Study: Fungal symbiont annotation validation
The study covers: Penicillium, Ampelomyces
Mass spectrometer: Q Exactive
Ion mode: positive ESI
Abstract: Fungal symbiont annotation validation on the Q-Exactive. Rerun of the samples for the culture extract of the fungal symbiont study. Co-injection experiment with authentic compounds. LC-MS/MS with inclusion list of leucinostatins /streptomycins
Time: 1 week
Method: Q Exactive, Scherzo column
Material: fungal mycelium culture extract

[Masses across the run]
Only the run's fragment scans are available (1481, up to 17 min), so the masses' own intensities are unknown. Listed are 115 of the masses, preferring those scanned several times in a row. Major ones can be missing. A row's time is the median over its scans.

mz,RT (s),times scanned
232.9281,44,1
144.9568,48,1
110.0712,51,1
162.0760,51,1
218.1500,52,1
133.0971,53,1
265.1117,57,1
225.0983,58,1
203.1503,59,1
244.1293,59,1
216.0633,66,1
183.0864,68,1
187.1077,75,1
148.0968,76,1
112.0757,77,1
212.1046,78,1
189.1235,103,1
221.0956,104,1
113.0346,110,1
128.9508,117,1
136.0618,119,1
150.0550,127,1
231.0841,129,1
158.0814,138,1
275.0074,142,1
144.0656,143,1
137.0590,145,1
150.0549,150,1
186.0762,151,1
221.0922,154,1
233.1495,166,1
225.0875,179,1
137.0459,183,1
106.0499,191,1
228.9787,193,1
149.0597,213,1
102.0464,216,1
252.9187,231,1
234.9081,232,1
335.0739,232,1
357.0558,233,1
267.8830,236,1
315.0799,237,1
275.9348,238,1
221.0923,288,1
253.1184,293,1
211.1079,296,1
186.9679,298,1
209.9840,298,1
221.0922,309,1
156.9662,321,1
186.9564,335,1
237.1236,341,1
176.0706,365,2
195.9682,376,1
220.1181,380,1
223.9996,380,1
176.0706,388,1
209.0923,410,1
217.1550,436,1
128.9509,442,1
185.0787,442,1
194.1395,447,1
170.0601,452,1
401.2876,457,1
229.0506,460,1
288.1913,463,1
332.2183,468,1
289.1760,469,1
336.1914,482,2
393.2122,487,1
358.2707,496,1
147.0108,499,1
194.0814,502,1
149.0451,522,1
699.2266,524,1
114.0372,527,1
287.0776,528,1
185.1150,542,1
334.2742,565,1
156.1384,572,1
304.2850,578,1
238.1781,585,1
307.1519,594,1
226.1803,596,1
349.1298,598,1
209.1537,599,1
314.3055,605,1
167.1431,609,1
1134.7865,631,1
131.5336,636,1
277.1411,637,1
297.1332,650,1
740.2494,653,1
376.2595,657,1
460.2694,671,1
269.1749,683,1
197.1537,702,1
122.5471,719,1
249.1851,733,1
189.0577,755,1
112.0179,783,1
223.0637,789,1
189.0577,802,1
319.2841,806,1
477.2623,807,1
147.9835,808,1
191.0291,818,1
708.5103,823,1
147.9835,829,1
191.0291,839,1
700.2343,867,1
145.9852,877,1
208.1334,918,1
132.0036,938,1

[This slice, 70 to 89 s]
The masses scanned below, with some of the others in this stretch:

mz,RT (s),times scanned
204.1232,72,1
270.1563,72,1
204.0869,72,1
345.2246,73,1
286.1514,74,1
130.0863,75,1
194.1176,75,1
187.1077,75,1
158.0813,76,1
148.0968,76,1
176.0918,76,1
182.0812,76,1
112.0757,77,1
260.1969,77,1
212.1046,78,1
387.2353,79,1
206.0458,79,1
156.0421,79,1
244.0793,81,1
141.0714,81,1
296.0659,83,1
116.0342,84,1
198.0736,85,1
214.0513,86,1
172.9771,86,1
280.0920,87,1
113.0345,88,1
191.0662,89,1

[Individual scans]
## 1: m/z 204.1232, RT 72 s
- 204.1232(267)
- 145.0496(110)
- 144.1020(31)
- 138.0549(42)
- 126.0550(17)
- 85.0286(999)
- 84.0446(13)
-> The ion is C9H18NO4+. Estimated probability 1.00.
Peak assignments: m/z 204.1232 C9H18NO4+ (precursor); m/z 145.0496 C6H9O4+ (loss of C3H9N); m/z 138.0549 C7H8NO2+; m/z 85.0286 C4H5O2+

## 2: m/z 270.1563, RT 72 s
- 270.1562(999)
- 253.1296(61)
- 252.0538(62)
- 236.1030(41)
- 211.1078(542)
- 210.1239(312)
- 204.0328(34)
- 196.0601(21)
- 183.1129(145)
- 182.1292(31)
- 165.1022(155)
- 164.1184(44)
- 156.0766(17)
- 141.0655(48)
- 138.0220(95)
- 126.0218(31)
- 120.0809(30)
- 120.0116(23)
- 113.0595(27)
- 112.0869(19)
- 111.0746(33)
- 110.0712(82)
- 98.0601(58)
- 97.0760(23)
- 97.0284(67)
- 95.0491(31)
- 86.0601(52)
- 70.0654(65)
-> Ion C11H20N5O3+, likely [M+H]+ of C11H19N5O3; structure open. Estimated probability 0.95.
Peak assignments: m/z 270.1562 C11H20N5O3+ (precursor); m/z 253.1296 C11H17N4O3+ (loss of NH3); m/z 211.1078 C10H15N2O3+ (loss of CH5N3); m/z 210.1239 C10H16N3O2+ (loss of CH4N2O); m/z 183.1129 C9H15N2O2+ (loss of C2H5N3O); m/z 182.1292 C9H16N3O+ (loss of C2H4N2O2); m/z 165.1022 C9H13N2O+; m/z 164.1184 C9H14N3+; m/z 141.0655 C6H9N2O2+; m/z 120.0809 C8H10N+; m/z 113.0595 C6H9O2+; m/z 110.0712 C5H8N3+; m/z 98.0601 C5H8NO+; m/z 97.0760 C5H9N2+; m/z 97.0284 C5H5O2+; m/z 95.0491 C6H7O+; m/z 86.0601 C4H8NO+; m/z 70.0654 C4H8N+
Structure candidates for C11H19N5O3 [M+H]+, most likely first: N=C(N)NCCCC1NC(=O)C2CC(O)CN2C1=O (in silico) 0.20; not listed 0.80

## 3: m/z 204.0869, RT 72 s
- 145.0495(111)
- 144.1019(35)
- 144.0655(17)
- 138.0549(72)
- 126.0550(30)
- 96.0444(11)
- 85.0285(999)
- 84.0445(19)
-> The ion is C8H14NO5+. Estimated probability 0.92.
Peak assignments: m/z 145.0495 C6H9O4+ (loss of C2H5NO); m/z 138.0549 C7H8NO2+; m/z 85.0285 C4H5O2+

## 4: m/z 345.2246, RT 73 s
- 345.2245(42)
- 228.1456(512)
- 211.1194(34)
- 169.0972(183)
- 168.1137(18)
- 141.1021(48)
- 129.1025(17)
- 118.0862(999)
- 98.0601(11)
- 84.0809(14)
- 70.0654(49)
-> Ion formula probably C14H29N6O4+. The call may need more than this one scan. Estimated probability 0.55.
Peak assignments: m/z 345.2245 C14H29N6O4+ (precursor); m/z 228.1456 C9H18N5O2+; m/z 169.0972 C8H13N2O2+; m/z 141.1021 C7H13N2O+; m/z 118.0862 C5H12NO2+; m/z 70.0654 C4H8N+
Structure candidates for C14H28N6O4 [M+H]+, most likely first: Gly-Ile-Arg, CCC(C)C(NC(=O)CN)C(=O)NC(CCCN=C(N)N)C(=O)O 0.10; glycylleucylarginine, CC(C)CC(NC(=O)CN)C(=O)NC(CCCN=C(N)N)C(=O)O 0.03; not listed 0.87

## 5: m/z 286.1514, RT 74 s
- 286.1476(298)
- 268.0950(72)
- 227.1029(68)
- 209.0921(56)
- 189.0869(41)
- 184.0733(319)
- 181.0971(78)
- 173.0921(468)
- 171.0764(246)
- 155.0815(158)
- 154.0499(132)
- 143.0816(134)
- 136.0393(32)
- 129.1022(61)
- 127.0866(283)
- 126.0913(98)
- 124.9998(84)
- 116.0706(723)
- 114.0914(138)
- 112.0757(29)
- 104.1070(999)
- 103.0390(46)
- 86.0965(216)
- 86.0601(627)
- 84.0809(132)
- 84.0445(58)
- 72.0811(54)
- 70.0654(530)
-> Formula C11H19N5O4 ([M+H]+), rings plus double bonds: 5. No structure assigned.
Peak assignments: m/z 286.1476 C11H20N5O4+ (precursor); m/z 227.1029 C10H15N2O4+ (loss of CH5N3); m/z 209.0921 C10H13N2O3+ (loss of CH7N3O); m/z 189.0869 C7H13N2O4+ (loss of C4H7N3); m/z 181.0971 C9H13N2O2+; m/z 173.0921 C7H13N2O3+; m/z 171.0764 C7H11N2O3+; m/z 155.0815 C7H11N2O2+; m/z 154.0499 C7H8NO3+; m/z 143.0816 C6H11N2O2+; m/z 129.1022 C6H13N2O+; m/z 127.0866 C6H11N2O+; m/z 126.0913 C7H12NO+; m/z 116.0706 C5H10NO2+; m/z 114.0914 C6H12NO+; m/z 104.1070 C5H14NO+; m/z 103.0390 C4H7O3+; m/z 86.0965 C5H12N+; m/z 86.0601 C4H8NO+; m/z 84.0809 C5H10N+; m/z 84.0445 C4H6NO+; m/z 72.0811 C4H10N+; m/z 70.0654 C4H8N+

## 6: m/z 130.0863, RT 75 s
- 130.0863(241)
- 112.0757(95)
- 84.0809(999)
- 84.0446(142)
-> Ion C6H12NO2+, likely [M+H]+ of C6H11NO2; structure open. Estimated probability 0.97.
Peak assignments: m/z 130.0863 C6H12NO2+ (precursor); m/z 112.0757 C6H10NO+ (loss of H2O); m/z 84.0809 C5H10N+ (loss of CH2O2); m/z 84.0446 C4H6NO+ (loss of C2H6O)
Structure candidates for C6H11NO2 [M+H]+, most likely first: Pipecolic acid, O=C(O)C1CCCCN1 0.30; not listed 0.70

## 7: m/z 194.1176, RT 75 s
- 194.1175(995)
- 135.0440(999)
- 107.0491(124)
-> The ion is C11H16NO2+. Estimated probability 0.99.
Peak assignments: m/z 194.1175 C11H16NO2+ (precursor); m/z 135.0440 C8H7O2+ (loss of C3H9N); m/z 107.0491 C7H7O+ (loss of C4H9NO)

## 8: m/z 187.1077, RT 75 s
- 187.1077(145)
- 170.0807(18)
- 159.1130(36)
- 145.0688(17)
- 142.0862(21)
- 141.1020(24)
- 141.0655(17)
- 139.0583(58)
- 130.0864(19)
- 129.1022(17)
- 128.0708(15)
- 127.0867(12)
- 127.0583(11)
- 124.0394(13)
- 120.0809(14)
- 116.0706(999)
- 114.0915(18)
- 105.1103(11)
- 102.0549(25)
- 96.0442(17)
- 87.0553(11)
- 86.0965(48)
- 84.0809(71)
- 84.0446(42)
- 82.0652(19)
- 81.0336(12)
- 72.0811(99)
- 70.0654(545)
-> Likely Alanyl-proline, CC(N)C(=O)N1CCCC1C(=O)O or a close isomer (C8H14N2O3, [M+H]+). Estimated probability 0.77.
Peak assignments: m/z 187.1077 C8H15N2O3+ (precursor); m/z 116.0706 C5H10NO2+ (loss of C3H5NO); m/z 86.0965 C5H12N+; m/z 84.0809 C5H10N+; m/z 84.0446 C4H6NO+; m/z 72.0811 C4H10N+; m/z 70.0654 C4H8N+

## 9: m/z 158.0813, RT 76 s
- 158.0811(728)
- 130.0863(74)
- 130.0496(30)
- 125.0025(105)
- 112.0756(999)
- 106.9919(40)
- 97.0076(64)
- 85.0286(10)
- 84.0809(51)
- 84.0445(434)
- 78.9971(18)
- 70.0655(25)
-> The ion is C7H12NO3+. Estimated probability 1.00.
Peak assignments: m/z 158.0811 C7H12NO3+ (precursor); m/z 130.0863 C6H12NO2+ (loss of CO); m/z 112.0756 C6H10NO+ (loss of CH2O2); m/z 84.0809 C5H10N+ (loss of C2H2O3); m/z 84.0445 C4H6NO+ (loss of C3H6O2)

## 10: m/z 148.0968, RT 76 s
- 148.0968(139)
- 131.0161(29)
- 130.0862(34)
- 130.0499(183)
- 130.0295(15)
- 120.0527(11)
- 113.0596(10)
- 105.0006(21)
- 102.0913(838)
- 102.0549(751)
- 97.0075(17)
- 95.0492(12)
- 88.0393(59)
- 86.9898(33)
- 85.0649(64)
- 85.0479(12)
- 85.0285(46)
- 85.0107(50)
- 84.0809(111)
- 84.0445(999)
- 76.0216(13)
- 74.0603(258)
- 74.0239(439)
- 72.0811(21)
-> The ion is C6H14NO3+. Estimated probability 1.00.
Peak assignments: m/z 148.0968 C6H14NO3+ (precursor); m/z 102.0913 C5H12NO+ (loss of CH2O2); m/z 102.0549 C4H8NO2+ (loss of C2H6O); m/z 88.0393 C3H6NO2+ (loss of C3H8O); m/z 85.0649 C5H9O+ (loss of CH5NO2); m/z 85.0285 C4H5O2+; m/z 84.0809 C5H10N+ (loss of CH2O2 + H2O); m/z 84.0445 C4H6NO+; m/z 74.0603 C3H8NO+ (loss of C3H6O2); m/z 74.0239 C2H4NO2+ (loss of C4H10O)

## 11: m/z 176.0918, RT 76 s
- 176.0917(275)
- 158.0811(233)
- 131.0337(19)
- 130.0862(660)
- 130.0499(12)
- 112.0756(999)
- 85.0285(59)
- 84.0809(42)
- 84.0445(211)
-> Level 2: C7H13NO4 | [M+H]+ | CCNC(CCC(=O)O)C(=O)O.
Peak assignments: m/z 176.0917 C7H14NO4+ (precursor); m/z 158.0811 C7H12NO3+ (loss of H2O); m/z 131.0337 C5H7O4+ (loss of C2H7N); m/z 130.0862 C6H12NO2+ (loss of CH2O2); m/z 130.0499 C5H8NO3+ (loss of C2H6O); m/z 112.0756 C6H10NO+ (loss of CH2O2 + H2O); m/z 85.0285 C4H5O2+ (loss of C3H9NO2); m/z 84.0809 C5H10N+ (loss of C2H4O4); m/z 84.0445 C4H6NO+ (loss of C3H8O3)

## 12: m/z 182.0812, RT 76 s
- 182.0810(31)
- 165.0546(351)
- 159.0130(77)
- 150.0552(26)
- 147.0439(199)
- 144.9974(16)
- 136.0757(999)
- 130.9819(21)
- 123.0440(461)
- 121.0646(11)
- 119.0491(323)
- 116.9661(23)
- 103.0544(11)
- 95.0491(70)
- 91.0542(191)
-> C9H11NO3, seen as [M+H]+. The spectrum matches Tyrosine, NC(Cc1ccc(O)cc1)C(=O)O (MSI level 2).
Peak assignments: m/z 182.0810 C9H12NO3+ (precursor); m/z 165.0546 C9H9O3+ (loss of NH3); m/z 147.0439 C9H7O2+ (loss of H2O + NH3); m/z 136.0757 C8H10NO+ (loss of CH2O2); m/z 123.0440 C7H7O2+ (loss of C2H5NO); m/z 119.0491 C8H7O+ (loss of CH5NO2); m/z 95.0491 C6H7O+ (loss of C3H5NO2); m/z 91.0542 C7H7+ (loss of C2H5NO3)

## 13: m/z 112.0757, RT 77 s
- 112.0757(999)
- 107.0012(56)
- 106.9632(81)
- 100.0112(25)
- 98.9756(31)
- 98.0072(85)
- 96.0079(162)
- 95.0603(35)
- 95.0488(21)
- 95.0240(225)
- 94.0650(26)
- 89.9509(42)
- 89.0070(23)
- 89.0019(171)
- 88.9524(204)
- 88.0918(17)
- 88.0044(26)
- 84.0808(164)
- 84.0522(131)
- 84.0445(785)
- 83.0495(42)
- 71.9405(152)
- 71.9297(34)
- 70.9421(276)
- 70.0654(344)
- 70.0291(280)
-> Ion C6H10NO+, likely [M+H]+ of C6H9NO; structure open. Estimated probability 0.81.
Peak assignments: m/z 112.0757 C6H10NO+ (precursor); m/z 84.0808 C5H10N+ (loss of CO); m/z 84.0445 C4H6NO+ (loss of C2H4); m/z 83.0495 C5H7O+ (loss of CH3N); m/z 70.0654 C4H8N+ (loss of C2H2O); m/z 70.0291 C3H4NO+ (loss of C3H6)

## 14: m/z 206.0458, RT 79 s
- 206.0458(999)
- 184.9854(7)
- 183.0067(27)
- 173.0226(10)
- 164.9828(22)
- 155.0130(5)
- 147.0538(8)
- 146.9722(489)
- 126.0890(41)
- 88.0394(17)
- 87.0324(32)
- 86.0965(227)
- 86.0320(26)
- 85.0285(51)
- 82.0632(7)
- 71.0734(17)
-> Likely choline sulfate, C[N+](C)(C)CCOS(=O)(=O)[O-] (C5H13NO4S, [M+Na]+). Estimated probability 0.80. Likely class: Organic sulfuric acids and derivatives.
Peak assignments: m/z 206.0458 C5H13NNaO4S+ (precursor); m/z 146.9722 C2H4NaO4S+ (loss of C3H9N); m/z 126.0890 C5H13NNaO+ (piece *OCC[N+](C)(C)C); m/z 86.0965 C5H12N+; m/z 85.0285 C4H5O2+
Structure candidates for C5H13NO4S [M+Na]+, most likely first: choline sulfate, C[N+](C)(C)CCOS(=O)(=O)[O-] 0.80; not listed 0.20

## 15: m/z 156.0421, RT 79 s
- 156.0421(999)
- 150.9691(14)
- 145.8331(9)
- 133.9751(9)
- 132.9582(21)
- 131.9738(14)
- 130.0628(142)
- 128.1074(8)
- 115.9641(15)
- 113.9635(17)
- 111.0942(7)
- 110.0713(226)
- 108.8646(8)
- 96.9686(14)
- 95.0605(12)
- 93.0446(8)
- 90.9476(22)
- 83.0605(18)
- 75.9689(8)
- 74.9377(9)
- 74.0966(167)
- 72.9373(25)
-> Unknown.

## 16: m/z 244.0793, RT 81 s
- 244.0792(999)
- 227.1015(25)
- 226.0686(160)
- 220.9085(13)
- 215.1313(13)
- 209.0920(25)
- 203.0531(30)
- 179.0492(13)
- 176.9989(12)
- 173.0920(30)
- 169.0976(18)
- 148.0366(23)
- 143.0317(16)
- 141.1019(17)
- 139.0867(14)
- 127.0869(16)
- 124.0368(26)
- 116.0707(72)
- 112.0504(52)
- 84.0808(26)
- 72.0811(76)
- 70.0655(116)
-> [M+Na]+ of C8H15NO6; a weak lead is N-acetylglucosamine, CC(=O)NC1C(O)OC(CO)C(O)C1O or something close to it. Estimated probability 0.52. Likely class: Organooxygen compounds.
Peak assignments: m/z 244.0792 C8H15NNaO6+ (precursor); m/z 226.0686 C8H13NNaO5+ (loss of H2O); m/z 203.0531 C6H12NaO6+ (loss of C2H3N); m/z 143.0317 C4H8NaO4+; m/z 124.0368 C4H7NNaO2+; m/z 116.0707 C5H10NO2+; m/z 84.0808 C5H10N+; m/z 72.0811 C4H10N+; m/z 70.0655 C4H8N+
Structure candidates for C8H15NO6 [M+Na]+, most likely first: N-acetylglucosamine, CC(=O)NC1C(O)OC(CO)C(O)C1O 0.34; N-Acetyl-D-Mannosamine, CC(=O)NC(C=O)C(O)C(O)C(O)CO 0.12; not listed 0.54

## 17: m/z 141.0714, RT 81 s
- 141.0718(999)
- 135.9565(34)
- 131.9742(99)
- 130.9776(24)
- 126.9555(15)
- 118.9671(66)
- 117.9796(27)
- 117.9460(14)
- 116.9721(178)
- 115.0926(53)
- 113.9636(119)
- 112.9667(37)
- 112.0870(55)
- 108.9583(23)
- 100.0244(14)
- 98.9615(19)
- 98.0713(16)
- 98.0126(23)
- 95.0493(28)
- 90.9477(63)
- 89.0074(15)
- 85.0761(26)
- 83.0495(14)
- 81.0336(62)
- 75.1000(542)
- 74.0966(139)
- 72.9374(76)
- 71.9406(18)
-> Unknown.

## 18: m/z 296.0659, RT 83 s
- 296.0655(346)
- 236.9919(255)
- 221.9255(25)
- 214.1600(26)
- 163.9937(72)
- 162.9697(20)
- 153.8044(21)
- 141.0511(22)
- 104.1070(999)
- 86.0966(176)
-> C8H20NO6P, seen as [M+K]+; assigned to Glycero-3-phosphocholine, C[N+](C)(C)CCOP(=O)([O-])OCC(O)CO. Estimated probability 0.95.
Peak assignments: m/z 296.0655 C8H20KNO6P+ (precursor); m/z 236.9919 C5H11KO6P+ (piece *CCOP(=O)([O-])OCC(O)CO); m/z 104.1070 C5H14NO+ choline; m/z 86.0966 C5H12N+
Structure candidates for C8H20NO6P [M+K]+, most likely first: Glycero-3-phosphocholine, C[N+](C)(C)CCOP(=O)([O-])OCC(O)CO 0.95; not listed 0.05

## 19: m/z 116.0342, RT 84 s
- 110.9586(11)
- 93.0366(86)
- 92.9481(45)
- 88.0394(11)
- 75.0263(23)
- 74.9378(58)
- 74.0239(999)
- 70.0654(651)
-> Ion formula probably C4H6NO3+. The call may need more than this one scan. Estimated probability 0.84.
Peak assignments: m/z 74.0239 C2H4NO2+ (loss of C2H2O)
Structure candidates for C4H5NO3 [M+H]+, most likely first: 3-aminooxolane-2,5-dione, NC1CC(=O)OC1=O 0.16; 4-oxoazetidine-2-carboxylic acid, O=C1CC(C(=O)O)N1 0.04; not listed 0.80

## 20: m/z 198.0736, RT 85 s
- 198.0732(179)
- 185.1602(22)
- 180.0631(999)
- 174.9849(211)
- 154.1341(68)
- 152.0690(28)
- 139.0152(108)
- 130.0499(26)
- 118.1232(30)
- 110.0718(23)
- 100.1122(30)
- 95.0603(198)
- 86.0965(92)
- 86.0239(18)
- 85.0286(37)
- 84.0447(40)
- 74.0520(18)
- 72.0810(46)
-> Formula candidates: C7H13NNaO4+ 0.27. Losses from the precursor: H2O to 180.0631. By mass alone: 95.0603 C5H7N2+, 86.0965 C5H12N+.

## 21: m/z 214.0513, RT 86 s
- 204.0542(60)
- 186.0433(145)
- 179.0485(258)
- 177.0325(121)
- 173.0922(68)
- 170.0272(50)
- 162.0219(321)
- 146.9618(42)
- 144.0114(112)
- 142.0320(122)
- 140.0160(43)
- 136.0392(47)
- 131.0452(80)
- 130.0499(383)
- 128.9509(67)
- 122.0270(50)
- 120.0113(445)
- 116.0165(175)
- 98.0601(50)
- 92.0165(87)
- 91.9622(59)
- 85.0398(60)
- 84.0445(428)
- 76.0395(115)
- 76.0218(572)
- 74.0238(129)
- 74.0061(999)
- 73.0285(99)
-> By mass alone: 130.0499 C5H8NO3+, 76.0395 C2H6NO2+, 74.0238 C2H4NO2+, 73.0285 C3H5O2+.

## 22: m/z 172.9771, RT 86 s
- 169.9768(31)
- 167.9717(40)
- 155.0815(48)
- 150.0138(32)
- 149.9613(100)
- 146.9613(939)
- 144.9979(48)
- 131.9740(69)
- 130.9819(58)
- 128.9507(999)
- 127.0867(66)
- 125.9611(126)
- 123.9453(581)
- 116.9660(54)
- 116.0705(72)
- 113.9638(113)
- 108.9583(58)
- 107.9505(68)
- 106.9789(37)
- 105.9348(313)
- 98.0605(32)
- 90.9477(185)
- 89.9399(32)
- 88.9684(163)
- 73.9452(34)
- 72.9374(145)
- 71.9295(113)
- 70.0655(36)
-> Likely inorganic or metal-containing ion. Estimated probability 0.80.

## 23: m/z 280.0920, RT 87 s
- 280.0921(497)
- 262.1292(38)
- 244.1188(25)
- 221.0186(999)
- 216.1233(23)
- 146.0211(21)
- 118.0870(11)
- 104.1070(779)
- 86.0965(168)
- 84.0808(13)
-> Appears at about the same time as scan 18, and the two masses fit one molecule, C8H20NO6P, as [M+K]+ there and [M+Na]+ here. C8H20NO6P, seen as [M+Na]+; assigned to Glycero-3-phosphocholine, C[N+](C)(C)CCOP(=O)([O-])OCC(O)CO. Estimated probability 0.98.
Peak assignments: m/z 280.0921 C8H20NNaO6P+ (precursor); m/z 221.0186 C5H11NaO6P+ (piece *CCOP(=O)([O-])OCC(O)CO); m/z 104.1070 C5H14NO+ choline; m/z 86.0965 C5H12N+
Structure candidates for C8H20NO6P [M+Na]+, most likely first: Glycero-3-phosphocholine, C[N+](C)(C)CCOP(=O)([O-])OCC(O)CO 0.98; not listed 0.02

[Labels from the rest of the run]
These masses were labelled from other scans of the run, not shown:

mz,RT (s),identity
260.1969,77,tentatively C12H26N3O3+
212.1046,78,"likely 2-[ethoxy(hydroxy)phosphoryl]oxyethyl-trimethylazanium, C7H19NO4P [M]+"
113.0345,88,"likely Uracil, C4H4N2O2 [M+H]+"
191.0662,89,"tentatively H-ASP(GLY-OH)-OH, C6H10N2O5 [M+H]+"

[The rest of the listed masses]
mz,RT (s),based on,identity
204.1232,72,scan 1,C9H18NO4+
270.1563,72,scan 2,probably C11H19N5O3 [M+H]+
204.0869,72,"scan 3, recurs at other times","C8H14NO5+ (perhaps background, or a peak's tail)"
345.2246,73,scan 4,tentatively C14H29N6O4+
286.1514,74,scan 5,probably C11H19N5O4 [M+H]+
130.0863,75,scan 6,probably C6H11NO2 [M+H]+
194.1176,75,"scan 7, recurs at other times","C11H16NO2+ (perhaps background, or a peak's tail)"
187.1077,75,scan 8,"likely Alanyl-proline or an isomer, C8H14N2O3 [M+H]+"
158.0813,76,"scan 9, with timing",probably [M+H-H2O]+ of the molecule that gives 176.0918 (putatively CCNC(CCC(=O)O)C(=O)O)
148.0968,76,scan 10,C6H14NO3+
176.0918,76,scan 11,"putatively CCNC(CCC(=O)O)C(=O)O, C7H13NO4 [M+H]+"
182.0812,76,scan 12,"putatively Tyrosine, C9H11NO3 [M+H]+"
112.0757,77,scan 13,probably C6H9NO [M+H]+
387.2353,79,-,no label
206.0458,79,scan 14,"likely choline sulfate, C5H13NO4S [M+Na]+"
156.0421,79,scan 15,no label
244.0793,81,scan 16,"tentatively N-acetylglucosamine or an isomer, C8H15NO6 [M+Na]+"
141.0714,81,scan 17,no label
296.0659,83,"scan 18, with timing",probably [M+K]+ of the molecule that gives 280.0920 (Glycero-3-phosphocholine)
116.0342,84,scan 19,tentatively C4H6NO3+
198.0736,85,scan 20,no label
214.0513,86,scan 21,no label
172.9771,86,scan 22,probably an inorganic or metal-containing ion
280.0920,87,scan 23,"Glycero-3-phosphocholine, C8H20NO6P [M+Na]+"

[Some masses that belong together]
- At 76 s, 2 masses probably come from one molecule, putatively CCNC(CCC(=O)O)C(=O)O (C7H13NO4): 176.0918 [M+H]+ and 158.0813 [M+H-H2O]+.
- At 87 s, 2 masses probably come from one molecule, Glycero-3-phosphocholine (C8H20NO6P): 280.0920 [M+Na]+ and 296.0659 [M+K]+.